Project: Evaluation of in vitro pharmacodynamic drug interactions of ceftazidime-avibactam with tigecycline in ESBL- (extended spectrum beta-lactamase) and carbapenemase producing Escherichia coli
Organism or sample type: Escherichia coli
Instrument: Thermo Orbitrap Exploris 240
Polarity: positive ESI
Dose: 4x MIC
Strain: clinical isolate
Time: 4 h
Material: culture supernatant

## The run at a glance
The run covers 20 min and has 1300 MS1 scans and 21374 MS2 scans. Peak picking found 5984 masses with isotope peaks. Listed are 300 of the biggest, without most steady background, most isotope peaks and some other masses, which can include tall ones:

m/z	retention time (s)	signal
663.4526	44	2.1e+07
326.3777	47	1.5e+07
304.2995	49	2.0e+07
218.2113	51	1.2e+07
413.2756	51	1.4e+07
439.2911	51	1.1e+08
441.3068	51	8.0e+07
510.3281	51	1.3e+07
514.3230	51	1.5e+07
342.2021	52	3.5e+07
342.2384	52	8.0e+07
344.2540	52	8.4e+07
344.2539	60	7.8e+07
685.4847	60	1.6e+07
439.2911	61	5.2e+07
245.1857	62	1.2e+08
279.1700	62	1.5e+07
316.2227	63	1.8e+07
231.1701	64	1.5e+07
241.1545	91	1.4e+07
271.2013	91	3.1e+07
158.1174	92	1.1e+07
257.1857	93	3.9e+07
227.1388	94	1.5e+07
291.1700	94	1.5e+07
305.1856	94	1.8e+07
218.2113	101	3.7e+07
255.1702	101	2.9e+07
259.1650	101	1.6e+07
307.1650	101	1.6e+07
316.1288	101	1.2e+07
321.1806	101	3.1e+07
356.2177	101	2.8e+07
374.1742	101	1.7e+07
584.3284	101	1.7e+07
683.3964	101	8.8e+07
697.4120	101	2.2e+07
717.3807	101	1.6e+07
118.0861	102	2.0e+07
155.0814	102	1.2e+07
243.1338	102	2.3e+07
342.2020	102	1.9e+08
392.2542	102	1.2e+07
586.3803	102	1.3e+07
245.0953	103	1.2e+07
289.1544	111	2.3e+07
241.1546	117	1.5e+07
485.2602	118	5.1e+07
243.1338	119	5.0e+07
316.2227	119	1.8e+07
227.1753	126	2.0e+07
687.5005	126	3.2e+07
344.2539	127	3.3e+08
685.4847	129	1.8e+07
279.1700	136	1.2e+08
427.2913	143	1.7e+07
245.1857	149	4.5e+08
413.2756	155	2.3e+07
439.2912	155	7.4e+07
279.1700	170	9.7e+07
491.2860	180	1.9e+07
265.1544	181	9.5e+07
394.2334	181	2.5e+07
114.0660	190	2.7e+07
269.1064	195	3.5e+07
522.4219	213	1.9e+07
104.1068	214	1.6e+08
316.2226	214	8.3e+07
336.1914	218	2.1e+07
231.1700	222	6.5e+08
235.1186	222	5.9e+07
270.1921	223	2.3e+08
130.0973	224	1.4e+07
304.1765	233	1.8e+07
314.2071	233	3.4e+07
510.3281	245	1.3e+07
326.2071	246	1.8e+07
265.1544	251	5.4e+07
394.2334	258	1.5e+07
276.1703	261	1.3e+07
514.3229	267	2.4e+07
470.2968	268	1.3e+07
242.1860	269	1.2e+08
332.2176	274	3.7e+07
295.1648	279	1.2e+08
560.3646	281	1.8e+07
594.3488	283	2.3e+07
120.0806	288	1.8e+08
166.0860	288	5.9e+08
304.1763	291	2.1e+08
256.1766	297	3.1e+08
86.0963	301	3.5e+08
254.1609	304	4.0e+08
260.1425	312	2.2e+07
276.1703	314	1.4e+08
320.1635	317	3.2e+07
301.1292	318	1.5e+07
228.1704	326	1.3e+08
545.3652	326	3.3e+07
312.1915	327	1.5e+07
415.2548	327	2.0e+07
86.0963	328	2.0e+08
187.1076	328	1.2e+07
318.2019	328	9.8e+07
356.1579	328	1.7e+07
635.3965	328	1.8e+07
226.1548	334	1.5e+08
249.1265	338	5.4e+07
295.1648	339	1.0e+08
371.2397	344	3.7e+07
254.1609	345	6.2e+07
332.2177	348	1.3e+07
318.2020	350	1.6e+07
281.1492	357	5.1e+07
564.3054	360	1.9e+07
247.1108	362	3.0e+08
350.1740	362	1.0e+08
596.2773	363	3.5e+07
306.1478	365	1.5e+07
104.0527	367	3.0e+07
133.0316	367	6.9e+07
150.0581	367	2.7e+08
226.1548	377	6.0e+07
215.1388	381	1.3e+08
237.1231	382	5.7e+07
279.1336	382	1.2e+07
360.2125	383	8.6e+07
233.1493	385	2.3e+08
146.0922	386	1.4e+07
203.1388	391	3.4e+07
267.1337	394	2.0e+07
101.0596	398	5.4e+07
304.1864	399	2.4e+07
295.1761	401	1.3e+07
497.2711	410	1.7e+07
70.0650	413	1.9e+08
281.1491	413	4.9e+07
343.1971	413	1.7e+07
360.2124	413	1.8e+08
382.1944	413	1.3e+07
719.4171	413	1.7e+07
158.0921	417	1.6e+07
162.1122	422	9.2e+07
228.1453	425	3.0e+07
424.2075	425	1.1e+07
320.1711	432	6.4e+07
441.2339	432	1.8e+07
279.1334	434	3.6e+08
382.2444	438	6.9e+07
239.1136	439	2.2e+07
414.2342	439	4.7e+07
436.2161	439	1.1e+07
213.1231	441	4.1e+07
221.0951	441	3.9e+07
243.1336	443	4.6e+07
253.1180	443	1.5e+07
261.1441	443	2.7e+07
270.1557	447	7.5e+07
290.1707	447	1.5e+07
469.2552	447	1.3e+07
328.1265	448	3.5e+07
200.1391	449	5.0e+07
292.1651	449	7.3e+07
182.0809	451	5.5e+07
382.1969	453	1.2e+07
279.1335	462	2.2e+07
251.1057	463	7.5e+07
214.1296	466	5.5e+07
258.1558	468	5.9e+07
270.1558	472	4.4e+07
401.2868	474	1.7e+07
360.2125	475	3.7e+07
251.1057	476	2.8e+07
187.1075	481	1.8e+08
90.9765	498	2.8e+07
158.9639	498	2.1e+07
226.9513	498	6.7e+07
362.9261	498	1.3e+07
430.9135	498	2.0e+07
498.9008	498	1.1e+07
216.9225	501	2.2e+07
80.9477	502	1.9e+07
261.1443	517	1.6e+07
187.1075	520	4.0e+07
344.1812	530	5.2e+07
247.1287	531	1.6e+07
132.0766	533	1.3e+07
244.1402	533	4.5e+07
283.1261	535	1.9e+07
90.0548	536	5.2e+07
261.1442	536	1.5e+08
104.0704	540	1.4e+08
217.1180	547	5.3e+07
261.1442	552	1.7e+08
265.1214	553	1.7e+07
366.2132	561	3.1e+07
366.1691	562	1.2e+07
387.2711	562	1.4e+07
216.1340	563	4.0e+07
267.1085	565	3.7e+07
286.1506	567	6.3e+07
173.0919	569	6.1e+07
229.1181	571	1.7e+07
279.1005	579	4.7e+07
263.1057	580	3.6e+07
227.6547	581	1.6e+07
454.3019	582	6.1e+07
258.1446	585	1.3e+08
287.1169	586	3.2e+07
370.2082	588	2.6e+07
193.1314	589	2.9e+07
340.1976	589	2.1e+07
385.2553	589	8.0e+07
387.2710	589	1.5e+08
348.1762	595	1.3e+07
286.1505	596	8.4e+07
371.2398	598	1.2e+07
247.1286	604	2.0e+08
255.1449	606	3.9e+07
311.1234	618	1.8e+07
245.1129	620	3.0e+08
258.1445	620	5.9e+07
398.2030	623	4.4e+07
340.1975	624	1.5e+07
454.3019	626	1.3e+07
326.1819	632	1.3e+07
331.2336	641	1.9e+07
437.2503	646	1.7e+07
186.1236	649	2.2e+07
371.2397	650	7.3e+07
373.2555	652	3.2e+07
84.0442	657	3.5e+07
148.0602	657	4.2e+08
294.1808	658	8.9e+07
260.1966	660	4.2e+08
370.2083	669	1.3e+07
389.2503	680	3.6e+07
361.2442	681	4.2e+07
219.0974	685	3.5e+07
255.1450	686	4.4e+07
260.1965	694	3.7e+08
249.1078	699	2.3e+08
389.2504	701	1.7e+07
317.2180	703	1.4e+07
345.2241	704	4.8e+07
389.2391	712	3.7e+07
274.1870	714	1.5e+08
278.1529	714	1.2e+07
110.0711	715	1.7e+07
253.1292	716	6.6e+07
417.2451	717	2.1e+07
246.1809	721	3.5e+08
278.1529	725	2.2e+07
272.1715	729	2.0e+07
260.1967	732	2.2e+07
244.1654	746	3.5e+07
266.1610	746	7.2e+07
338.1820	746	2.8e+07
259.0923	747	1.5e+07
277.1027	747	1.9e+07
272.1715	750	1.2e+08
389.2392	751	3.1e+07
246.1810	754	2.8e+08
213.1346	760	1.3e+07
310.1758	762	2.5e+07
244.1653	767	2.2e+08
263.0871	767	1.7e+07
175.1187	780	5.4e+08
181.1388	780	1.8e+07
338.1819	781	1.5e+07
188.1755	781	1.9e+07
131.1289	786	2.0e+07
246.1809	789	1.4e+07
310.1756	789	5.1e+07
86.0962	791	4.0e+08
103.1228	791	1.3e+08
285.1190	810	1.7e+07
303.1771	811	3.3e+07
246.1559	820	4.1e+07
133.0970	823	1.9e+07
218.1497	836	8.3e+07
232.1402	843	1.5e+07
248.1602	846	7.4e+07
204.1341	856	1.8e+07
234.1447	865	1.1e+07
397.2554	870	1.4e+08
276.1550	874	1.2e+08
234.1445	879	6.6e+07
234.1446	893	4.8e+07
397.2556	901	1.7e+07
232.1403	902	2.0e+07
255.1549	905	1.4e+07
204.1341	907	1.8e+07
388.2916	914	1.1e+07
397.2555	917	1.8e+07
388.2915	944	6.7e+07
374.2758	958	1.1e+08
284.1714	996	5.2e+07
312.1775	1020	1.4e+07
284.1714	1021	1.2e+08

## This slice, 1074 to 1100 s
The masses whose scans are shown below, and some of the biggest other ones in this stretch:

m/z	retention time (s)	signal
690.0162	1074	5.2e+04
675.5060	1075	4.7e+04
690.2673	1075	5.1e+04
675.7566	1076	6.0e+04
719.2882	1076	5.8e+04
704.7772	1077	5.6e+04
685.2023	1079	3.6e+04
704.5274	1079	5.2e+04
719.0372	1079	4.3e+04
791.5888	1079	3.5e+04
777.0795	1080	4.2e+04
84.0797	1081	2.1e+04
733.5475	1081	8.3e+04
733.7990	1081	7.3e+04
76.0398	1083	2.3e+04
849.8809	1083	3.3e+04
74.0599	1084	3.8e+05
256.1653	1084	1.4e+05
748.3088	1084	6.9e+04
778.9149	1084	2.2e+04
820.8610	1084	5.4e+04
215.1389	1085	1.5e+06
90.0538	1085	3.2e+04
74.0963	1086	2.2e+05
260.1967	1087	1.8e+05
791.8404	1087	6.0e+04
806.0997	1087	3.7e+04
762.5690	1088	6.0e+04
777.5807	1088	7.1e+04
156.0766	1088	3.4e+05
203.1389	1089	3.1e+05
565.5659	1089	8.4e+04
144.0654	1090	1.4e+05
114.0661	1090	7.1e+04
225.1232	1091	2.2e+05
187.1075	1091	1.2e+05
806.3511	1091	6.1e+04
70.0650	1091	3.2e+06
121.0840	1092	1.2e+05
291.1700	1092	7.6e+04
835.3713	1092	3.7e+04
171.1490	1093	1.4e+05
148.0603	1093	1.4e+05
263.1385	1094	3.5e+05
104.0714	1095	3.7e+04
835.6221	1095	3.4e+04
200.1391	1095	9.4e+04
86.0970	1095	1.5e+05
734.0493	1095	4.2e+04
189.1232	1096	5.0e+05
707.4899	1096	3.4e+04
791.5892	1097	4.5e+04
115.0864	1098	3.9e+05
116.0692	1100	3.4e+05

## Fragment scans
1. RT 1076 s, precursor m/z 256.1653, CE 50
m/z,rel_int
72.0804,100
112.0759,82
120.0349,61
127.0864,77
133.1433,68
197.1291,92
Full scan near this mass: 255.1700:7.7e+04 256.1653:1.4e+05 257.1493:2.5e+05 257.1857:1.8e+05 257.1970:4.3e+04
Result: The ion is C12H22N3O3+. Class: Carboxylic acids and derivatives. A better scan would help confirm this.
Annotated peaks:
  72.0804: C4H10N+
  112.0759: C6H10NO+
  127.0864: C6H11N2O+
  197.1291: C10H17N2O2+ (C2H5NO lost)

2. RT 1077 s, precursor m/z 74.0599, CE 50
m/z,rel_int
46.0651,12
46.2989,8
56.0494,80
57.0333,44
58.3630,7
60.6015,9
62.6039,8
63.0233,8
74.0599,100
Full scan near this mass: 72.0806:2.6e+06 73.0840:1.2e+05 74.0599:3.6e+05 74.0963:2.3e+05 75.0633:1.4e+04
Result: C3H8NO+; most likely C3H7NO as [M+H]+. No structure assigned.
Candidates for C3H7NO [M+H]+, with the chance of each:
  Aminoacetone, CC(=O)CN (39%)
  Propanamide, CCC(N)=O (9%)
  2-aminoprop-2-en-1-ol, C=C(N)CO (3%)
  none of these (49%)
Annotated peaks:
  46.0651: C2H8N+ (CO lost)
  56.0494: C3H6N+ (H2O lost)
  57.0333: C3H5O+ (NH3 lost)
  74.0599: C3H8NO+ (precursor)

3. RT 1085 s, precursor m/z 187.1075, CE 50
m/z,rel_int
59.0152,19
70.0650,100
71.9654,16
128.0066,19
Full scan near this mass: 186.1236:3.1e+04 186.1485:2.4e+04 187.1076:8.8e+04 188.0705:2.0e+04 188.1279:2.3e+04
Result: C8H15N2O3+; most likely C8H14N2O3 as [M+H]+. No structure assigned. Class: Carboxylic acids and derivatives.
Candidates for C8H14N2O3 [M+H]+, with the chance of each:
  Alanyl-proline, CC(N)C(=O)N1CCCC1C(=O)O (35%)
  Methyl prolylglycinate, COC(=O)CNC(=O)C1CCCN1 (5%)
  none of these (60%)
Annotated peaks:
  70.0650: C4H8N+

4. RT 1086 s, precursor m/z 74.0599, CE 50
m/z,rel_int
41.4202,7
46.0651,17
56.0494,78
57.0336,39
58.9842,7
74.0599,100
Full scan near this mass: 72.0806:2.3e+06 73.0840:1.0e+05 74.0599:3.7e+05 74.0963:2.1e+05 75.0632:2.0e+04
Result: C3H8NO+; most likely C3H7NO as [M+H]+. No structure assigned.
Candidates for C3H7NO [M+H]+, with the chance of each:
  Aminoacetone, CC(=O)CN (39%)
  Propanamide, CCC(N)=O (9%)
  2-aminoprop-2-en-1-ol, C=C(N)CO (3%)
  none of these (49%)
Annotated peaks:
  46.0651: C2H8N+ (CO lost)
  56.0494: C3H6N+ (H2O lost)
  57.0336: C3H5O+ (NH3 lost)
  74.0599: C3H8NO+ (precursor)

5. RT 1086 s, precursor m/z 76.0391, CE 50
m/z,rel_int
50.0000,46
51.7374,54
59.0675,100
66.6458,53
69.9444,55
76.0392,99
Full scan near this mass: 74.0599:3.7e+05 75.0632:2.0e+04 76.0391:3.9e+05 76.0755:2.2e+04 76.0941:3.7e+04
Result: Best ion formula, uncertain: C2H6NO2+. Much of the strong signal is not assigned to this ion.

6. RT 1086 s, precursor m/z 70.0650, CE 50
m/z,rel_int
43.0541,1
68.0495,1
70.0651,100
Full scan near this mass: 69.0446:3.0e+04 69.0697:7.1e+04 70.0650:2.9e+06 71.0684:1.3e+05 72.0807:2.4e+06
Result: The ion is C4H8N+. Possibly formed in the source.
Annotated peaks:
  43.0541: C3H7+ (HCN lost)
  70.0651: C4H8N+ (precursor)

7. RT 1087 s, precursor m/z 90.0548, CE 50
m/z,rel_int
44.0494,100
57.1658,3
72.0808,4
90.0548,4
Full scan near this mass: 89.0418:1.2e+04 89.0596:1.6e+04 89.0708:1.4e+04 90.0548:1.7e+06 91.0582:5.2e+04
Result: [M+H]+ of C3H7NO2; best candidate, uncertain: Alanine, CC(N)C(=O)O. Class: Carboxylic acids and derivatives.
Candidates for C3H7NO2 [M+H]+, with the chance of each:
  Alanine, CC(N)C(=O)O (51%)
  Sarcosine, CNCC(=O)O (13%)
  none of these (36%)
Annotated peaks:
  44.0494: C2H6N+ (CH2O2 lost)
  90.0548: C3H8NO2+ (precursor)

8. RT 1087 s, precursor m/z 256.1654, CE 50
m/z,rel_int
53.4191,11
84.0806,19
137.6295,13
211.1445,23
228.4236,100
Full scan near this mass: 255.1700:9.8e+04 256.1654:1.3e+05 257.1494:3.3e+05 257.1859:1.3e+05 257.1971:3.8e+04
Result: Best ion formula, uncertain: C12H22N3O3+. Much of the strong signal is not assigned to this ion.

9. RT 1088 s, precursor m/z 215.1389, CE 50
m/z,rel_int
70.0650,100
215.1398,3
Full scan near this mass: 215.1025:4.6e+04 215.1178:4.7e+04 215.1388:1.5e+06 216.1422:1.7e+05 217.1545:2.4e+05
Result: Likely H-Pro-Val-OH, CC(C)C(NC(=O)C1CCCN1)C(=O)O or a close isomer (C10H18N2O3, [M+H]+). Class: Carboxylic acids and derivatives.
Annotated peaks:
  70.0650: C4H8N+
  215.1398: C10H19N2O3+ (precursor)

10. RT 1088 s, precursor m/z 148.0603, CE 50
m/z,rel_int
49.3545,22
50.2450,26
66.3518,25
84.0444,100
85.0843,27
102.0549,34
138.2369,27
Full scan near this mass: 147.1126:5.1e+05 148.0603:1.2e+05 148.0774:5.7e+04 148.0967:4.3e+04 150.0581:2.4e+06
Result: C5H10NO4+; most likely C5H9NO4 as [M+H]+. No structure assigned.
Candidates for C5H9NO4 [M+H]+, with the chance of each:
  glutamic acid, NC(CCC(=O)O)C(=O)O (43%)
  threo-beta-Methylaspartic acid, CC(C(=O)O)C(N)C(=O)O (11%)
  3-(Carboxymethylamino)propanoic acid, O=C(O)CCNCC(=O)O (7%)
  none of these (39%)
Annotated peaks:
  84.0444: C4H6NO+ (CH2O2 + H2O lost)
  102.0549: C4H8NO2+ (CH2O2 lost)

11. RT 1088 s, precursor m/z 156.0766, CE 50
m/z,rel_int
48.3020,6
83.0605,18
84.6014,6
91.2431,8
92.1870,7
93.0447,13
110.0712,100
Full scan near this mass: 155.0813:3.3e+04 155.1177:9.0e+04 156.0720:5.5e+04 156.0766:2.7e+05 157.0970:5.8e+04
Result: Likely histidine, NC(Cc1c[nH]cn1)C(=O)O (C6H9N3O2, [M+H]+). Class: Carboxylic acids and derivatives.
Candidates for C6H9N3O2 [M+H]+, with the chance of each:
  histidine, NC(Cc1c[nH]cn1)C(=O)O (78%)
  none of these (22%)
Annotated peaks:
  83.0605: C4H7N2+ (piece *Cc1c[nH]cn1)
  93.0447: C5H5N2+ (CH5NO2 lost)
  110.0712: C5H8N3+ histidine immonium

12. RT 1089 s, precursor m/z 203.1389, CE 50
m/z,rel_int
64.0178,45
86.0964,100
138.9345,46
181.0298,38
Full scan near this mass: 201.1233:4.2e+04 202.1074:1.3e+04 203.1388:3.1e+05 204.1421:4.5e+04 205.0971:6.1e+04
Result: Best ion formula, uncertain: C9H19N2O3+.
Candidates for C9H18N2O3 [M+H]+, with the chance of each:
  Leu-ala, CC(C)CC(N)C(=O)NC(C)C(=O)O (42%)
  none of these (58%)
Annotated peaks:
  64.0178: C4H2N+
  86.0964: C5H12N+

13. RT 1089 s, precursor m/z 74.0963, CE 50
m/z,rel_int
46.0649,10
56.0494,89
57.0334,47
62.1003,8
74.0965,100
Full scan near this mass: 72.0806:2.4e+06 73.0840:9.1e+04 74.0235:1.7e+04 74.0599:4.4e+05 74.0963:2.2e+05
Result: Best ion formula, uncertain: C4H12N+. The spectrum may be mixed.

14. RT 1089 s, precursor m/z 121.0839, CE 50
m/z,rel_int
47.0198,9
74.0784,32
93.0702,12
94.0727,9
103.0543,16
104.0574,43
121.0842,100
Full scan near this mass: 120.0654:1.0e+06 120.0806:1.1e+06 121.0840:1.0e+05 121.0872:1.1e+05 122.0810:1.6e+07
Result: The ion is C8H10N+. What was isolated is the M+1 isotope of that ion. The spectrum may be mixed.

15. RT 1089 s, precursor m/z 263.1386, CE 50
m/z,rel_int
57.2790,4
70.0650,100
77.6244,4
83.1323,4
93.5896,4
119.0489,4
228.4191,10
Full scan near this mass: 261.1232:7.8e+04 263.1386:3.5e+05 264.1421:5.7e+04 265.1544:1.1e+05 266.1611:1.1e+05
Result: C14H19N2O3+; most likely C14H18N2O3 as [M+H]+. No structure assigned. A better scan would help confirm this.
Candidates for C14H18N2O3 [M+H]+, with the chance of each:
  Prolylyphenylalanine, O=C(O)C(Cc1ccccc1)NC(=O)C1CCCN1 (29%)
  none of these (71%)
Annotated peaks:
  70.0650: C4H8N+

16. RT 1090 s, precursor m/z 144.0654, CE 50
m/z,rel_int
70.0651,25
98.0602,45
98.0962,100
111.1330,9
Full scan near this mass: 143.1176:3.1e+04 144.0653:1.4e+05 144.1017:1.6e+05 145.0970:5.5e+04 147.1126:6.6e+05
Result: The ion is C6H10NO3+. Much of the strong signal is not assigned to this ion. The spectrum may be mixed.

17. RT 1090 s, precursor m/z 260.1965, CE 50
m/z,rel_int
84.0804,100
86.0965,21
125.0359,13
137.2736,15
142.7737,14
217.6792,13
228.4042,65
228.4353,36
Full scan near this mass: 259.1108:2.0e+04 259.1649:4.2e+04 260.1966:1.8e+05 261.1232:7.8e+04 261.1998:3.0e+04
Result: Likely H-Lys-Leu-OH, CC(C)CC(NC(=O)C(N)CCCCN)C(=O)O or a close isomer (C12H25N3O3, [M+H]+). Much of the strong signal is not assigned to this ion.

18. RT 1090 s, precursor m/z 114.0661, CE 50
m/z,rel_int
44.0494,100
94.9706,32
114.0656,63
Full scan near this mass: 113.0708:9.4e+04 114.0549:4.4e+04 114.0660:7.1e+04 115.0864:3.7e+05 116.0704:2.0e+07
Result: Likely Creatinine, CN1CC(=O)NC1=N (C4H7N3O, [M+H]+). A better scan would help confirm this. The spectrum may be mixed.
Candidates for C4H7N3O [M+H]+, with the chance of each:
  Creatinine, CN1CC(=O)NC1=N (74%)
  none of these (26%)
Annotated peaks:
  44.0494: C2H6N+ (C2H2N2O lost)
  114.0656: C4H8N3O+ (precursor)

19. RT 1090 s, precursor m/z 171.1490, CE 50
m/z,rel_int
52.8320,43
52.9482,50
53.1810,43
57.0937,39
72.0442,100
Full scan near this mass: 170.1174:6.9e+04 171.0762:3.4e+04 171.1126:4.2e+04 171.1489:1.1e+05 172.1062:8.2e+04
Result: The ion is C9H19N2O+. A better scan would help confirm this. Much of the strong signal is not assigned to this ion.

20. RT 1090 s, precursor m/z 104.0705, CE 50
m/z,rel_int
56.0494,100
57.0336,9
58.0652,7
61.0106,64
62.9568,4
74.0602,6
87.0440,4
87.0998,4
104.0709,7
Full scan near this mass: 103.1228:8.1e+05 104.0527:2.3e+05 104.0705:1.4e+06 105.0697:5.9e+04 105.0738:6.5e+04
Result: C4H10NO2+; most likely C4H9NO2 as [M+H]+. No structure assigned.
Candidates for C4H9NO2 [M+H]+, with the chance of each:
  (3-aminooxetan-3-yl)methanol, NC1(CO)COC1 (11%)
  none of these (89%)
Annotated peaks:
  56.0494: C3H6N+ (CH4O2 lost)
  57.0336: C3H5O+ (CH5NO lost)
  58.0652: C3H8N+ (CH2O2 lost)
  74.0602: C3H8NO+ (CH2O lost)
  104.0709: C4H10NO2+ (precursor)

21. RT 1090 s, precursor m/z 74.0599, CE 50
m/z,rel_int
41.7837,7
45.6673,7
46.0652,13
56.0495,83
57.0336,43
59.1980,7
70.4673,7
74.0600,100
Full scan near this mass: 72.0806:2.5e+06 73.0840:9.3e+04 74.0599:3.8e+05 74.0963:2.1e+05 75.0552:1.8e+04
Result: C3H8NO+; most likely C3H7NO as [M+H]+. No structure assigned.
Candidates for C3H7NO [M+H]+, with the chance of each:
  Aminoacetone, CC(=O)CN (39%)
  Propanamide, CCC(N)=O (9%)
  2-aminoprop-2-en-1-ol, C=C(N)CO (3%)
  none of these (49%)
Annotated peaks:
  46.0652: C2H8N+ (CO lost)
  56.0495: C3H6N+ (H2O lost)
  57.0336: C3H5O+ (NH3 lost)
  74.0600: C3H8NO+ (precursor)

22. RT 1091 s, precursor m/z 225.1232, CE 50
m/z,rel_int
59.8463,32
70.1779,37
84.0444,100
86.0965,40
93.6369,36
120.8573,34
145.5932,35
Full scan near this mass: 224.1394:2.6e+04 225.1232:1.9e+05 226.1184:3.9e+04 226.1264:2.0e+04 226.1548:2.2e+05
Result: The ion is C11H17N2O3+. Much of the strong signal is not assigned to this ion.

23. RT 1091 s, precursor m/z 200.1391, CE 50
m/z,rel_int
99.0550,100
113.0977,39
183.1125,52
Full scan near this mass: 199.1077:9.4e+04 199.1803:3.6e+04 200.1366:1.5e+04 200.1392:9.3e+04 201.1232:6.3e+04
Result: C9H18N3O2+; most likely C9H17N3O2 as [M+H]+. No structure assigned.
Annotated peaks:
  99.0550: C4H7N2O+
  183.1125: C9H15N2O2+ (NH3 lost)

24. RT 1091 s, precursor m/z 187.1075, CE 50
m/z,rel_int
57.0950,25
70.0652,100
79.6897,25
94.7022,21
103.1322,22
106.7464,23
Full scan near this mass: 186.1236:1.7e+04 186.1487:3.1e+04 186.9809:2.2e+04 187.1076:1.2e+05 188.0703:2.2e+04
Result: The ion is C8H15N2O3+. A better scan would help confirm this. Much of the strong signal is not assigned to this ion.

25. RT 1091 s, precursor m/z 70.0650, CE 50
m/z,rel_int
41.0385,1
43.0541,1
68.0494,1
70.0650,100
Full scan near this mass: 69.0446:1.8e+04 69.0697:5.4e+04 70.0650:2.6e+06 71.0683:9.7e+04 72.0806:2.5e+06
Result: The ion is C4H8N+.
Annotated peaks:
  41.0385: C3H5+ (CH3N lost)
  43.0541: C3H7+ (HCN lost)
  70.0650: C4H8N+ (precursor)

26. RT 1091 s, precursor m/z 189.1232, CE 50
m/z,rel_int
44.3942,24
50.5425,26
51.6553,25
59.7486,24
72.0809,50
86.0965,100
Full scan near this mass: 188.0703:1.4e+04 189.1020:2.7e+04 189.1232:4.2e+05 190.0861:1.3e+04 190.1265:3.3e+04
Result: C8H17N2O3+; most likely C8H16N2O3 as [M+H]+. No structure assigned. Class: Carboxylic acids and derivatives.
Annotated peaks:
  72.0809: C4H10N+
  86.0965: C5H12N+

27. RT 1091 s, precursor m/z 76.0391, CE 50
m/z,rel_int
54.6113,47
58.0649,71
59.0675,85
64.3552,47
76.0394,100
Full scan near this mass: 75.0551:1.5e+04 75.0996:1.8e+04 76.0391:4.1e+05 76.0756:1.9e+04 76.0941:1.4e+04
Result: Best ion formula, uncertain: C2H6NO2+. Much of the strong signal is not assigned to this ion.

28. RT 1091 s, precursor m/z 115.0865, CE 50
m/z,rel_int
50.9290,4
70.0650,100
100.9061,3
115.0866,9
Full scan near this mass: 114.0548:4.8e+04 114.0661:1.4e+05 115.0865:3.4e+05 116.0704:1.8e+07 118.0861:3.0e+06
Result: C5H11N2O+; most likely C5H10N2O as [M+H]+. No structure assigned. Class: Carboxylic acids and derivatives.
Candidates for C5H10N2O [M+H]+, with the chance of each:
  prolinamide, NC(=O)C1CCCN1 (32%)
  3-aminopiperidin-2-one, NC1CCCNC1=O (3%)
  none of these (65%)
Annotated peaks:
  70.0650: C4H8N+ (CH3NO lost)
  115.0866: C5H11N2O+ (precursor)

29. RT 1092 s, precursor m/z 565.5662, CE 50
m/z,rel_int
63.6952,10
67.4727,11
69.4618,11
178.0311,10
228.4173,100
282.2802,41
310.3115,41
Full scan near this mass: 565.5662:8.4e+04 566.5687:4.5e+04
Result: The ion is C36H73N2O2+. Much of the strong signal is not assigned to this ion.

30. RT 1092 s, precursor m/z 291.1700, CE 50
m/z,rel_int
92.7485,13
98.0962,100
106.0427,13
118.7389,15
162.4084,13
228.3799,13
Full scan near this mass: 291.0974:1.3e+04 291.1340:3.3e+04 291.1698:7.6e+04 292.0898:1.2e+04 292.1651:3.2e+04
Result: [M+H]+ of C16H22N2O3; best candidate, uncertain: ethyl piperidinoacetylaminobenzoate, CCOC(=O)c1ccc(NC(=O)CN2CCCCC2)cc1. Class: Benzene and substituted derivatives. A better scan would help confirm this.
Candidates for C16H22N2O3 [M+H]+, with the chance of each:
  ethyl piperidinoacetylaminobenzoate, CCOC(=O)c1ccc(NC(=O)CN2CCCCC2)cc1 (58%)
  CN1CCCCC1C(=O)NC(Cc1ccccc1)C(=O)O (5%)
  none of these (37%)
Annotated peaks:
  98.0962: C6H12N+

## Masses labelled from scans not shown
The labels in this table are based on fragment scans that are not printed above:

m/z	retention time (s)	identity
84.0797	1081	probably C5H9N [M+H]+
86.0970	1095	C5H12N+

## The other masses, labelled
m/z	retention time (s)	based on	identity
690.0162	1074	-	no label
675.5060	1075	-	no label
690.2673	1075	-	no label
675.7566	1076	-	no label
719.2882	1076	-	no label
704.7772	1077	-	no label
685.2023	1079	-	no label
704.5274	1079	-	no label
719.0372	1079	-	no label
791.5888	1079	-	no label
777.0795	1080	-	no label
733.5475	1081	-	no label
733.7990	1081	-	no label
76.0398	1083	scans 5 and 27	tentatively C2H6NO2+ (the spectrum may be mixed)
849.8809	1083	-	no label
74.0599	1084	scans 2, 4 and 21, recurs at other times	probably C3H7NO [M+H]+ (perhaps background, or a peak's tail)
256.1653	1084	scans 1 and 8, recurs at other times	probably C12H22N3O3+ (perhaps background, or a peak's tail)
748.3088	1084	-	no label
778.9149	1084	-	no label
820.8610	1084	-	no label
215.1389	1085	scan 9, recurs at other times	likely H-Pro-Val-OH or an isomer, C10H18N2O3 [M+H]+ (perhaps background, or a peak's tail)
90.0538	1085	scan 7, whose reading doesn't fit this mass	no label
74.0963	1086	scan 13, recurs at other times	tentatively C4H12N+ (the spectrum may be mixed) (perhaps background, or a peak's tail)
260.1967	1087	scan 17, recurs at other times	likely H-Lys-Leu-OH or an isomer, C12H25N3O3 [M+H]+ (the spectrum may be mixed) (perhaps background, or a peak's tail)
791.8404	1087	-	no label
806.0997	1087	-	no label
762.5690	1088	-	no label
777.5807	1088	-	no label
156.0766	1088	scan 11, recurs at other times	likely histidine, C6H9N3O2 [M+H]+ (perhaps background, or a peak's tail)
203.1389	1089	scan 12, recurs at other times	tentatively C9H19N2O3+ (perhaps background, or a peak's tail)
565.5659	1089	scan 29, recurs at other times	probably C36H73N2O2+ (the spectrum may be mixed) (perhaps background, or a peak's tail)
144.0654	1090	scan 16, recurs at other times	probably C6H10NO3+ (the spectrum may be mixed) (perhaps background, or a peak's tail)
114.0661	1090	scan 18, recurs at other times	likely Creatinine, C4H7N3O [M+H]+ (the spectrum may be mixed) (perhaps background, or a peak's tail)
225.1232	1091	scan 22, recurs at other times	probably C11H17N2O3+ (the spectrum may be mixed) (perhaps background, or a peak's tail)
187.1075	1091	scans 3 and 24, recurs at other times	probably C8H14N2O3 [M+H]+ (perhaps background, or a peak's tail)
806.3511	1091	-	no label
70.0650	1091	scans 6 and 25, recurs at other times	C4H8N+ (perhaps background, or a peak's tail)
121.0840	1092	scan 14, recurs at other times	perhaps an isotope peak of C8H10N+ (perhaps background, or a peak's tail)
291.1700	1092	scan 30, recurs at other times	tentatively ethyl piperidinoacetylaminobenzoate, C16H22N2O3 [M+H]+ (perhaps background, or a peak's tail)
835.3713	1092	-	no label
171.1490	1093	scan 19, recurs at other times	probably C9H19N2O+ (the spectrum may be mixed) (perhaps background, or a peak's tail)
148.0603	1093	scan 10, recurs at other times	probably C5H9NO4 [M+H]+ (perhaps background, or a peak's tail)
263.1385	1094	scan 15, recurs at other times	probably C14H18N2O3 [M+H]+ (perhaps background, or a peak's tail)
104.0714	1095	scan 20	probably C4H9NO2 [M+H]+
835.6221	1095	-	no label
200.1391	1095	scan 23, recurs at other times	probably C9H17N3O2 [M+H]+ (perhaps background, or a peak's tail)
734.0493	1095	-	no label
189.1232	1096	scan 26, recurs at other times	probably C8H16N2O3 [M+H]+ (perhaps background, or a peak's tail)
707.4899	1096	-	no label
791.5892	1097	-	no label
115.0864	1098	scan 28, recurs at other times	probably C5H10N2O [M+H]+ (perhaps background, or a peak's tail)
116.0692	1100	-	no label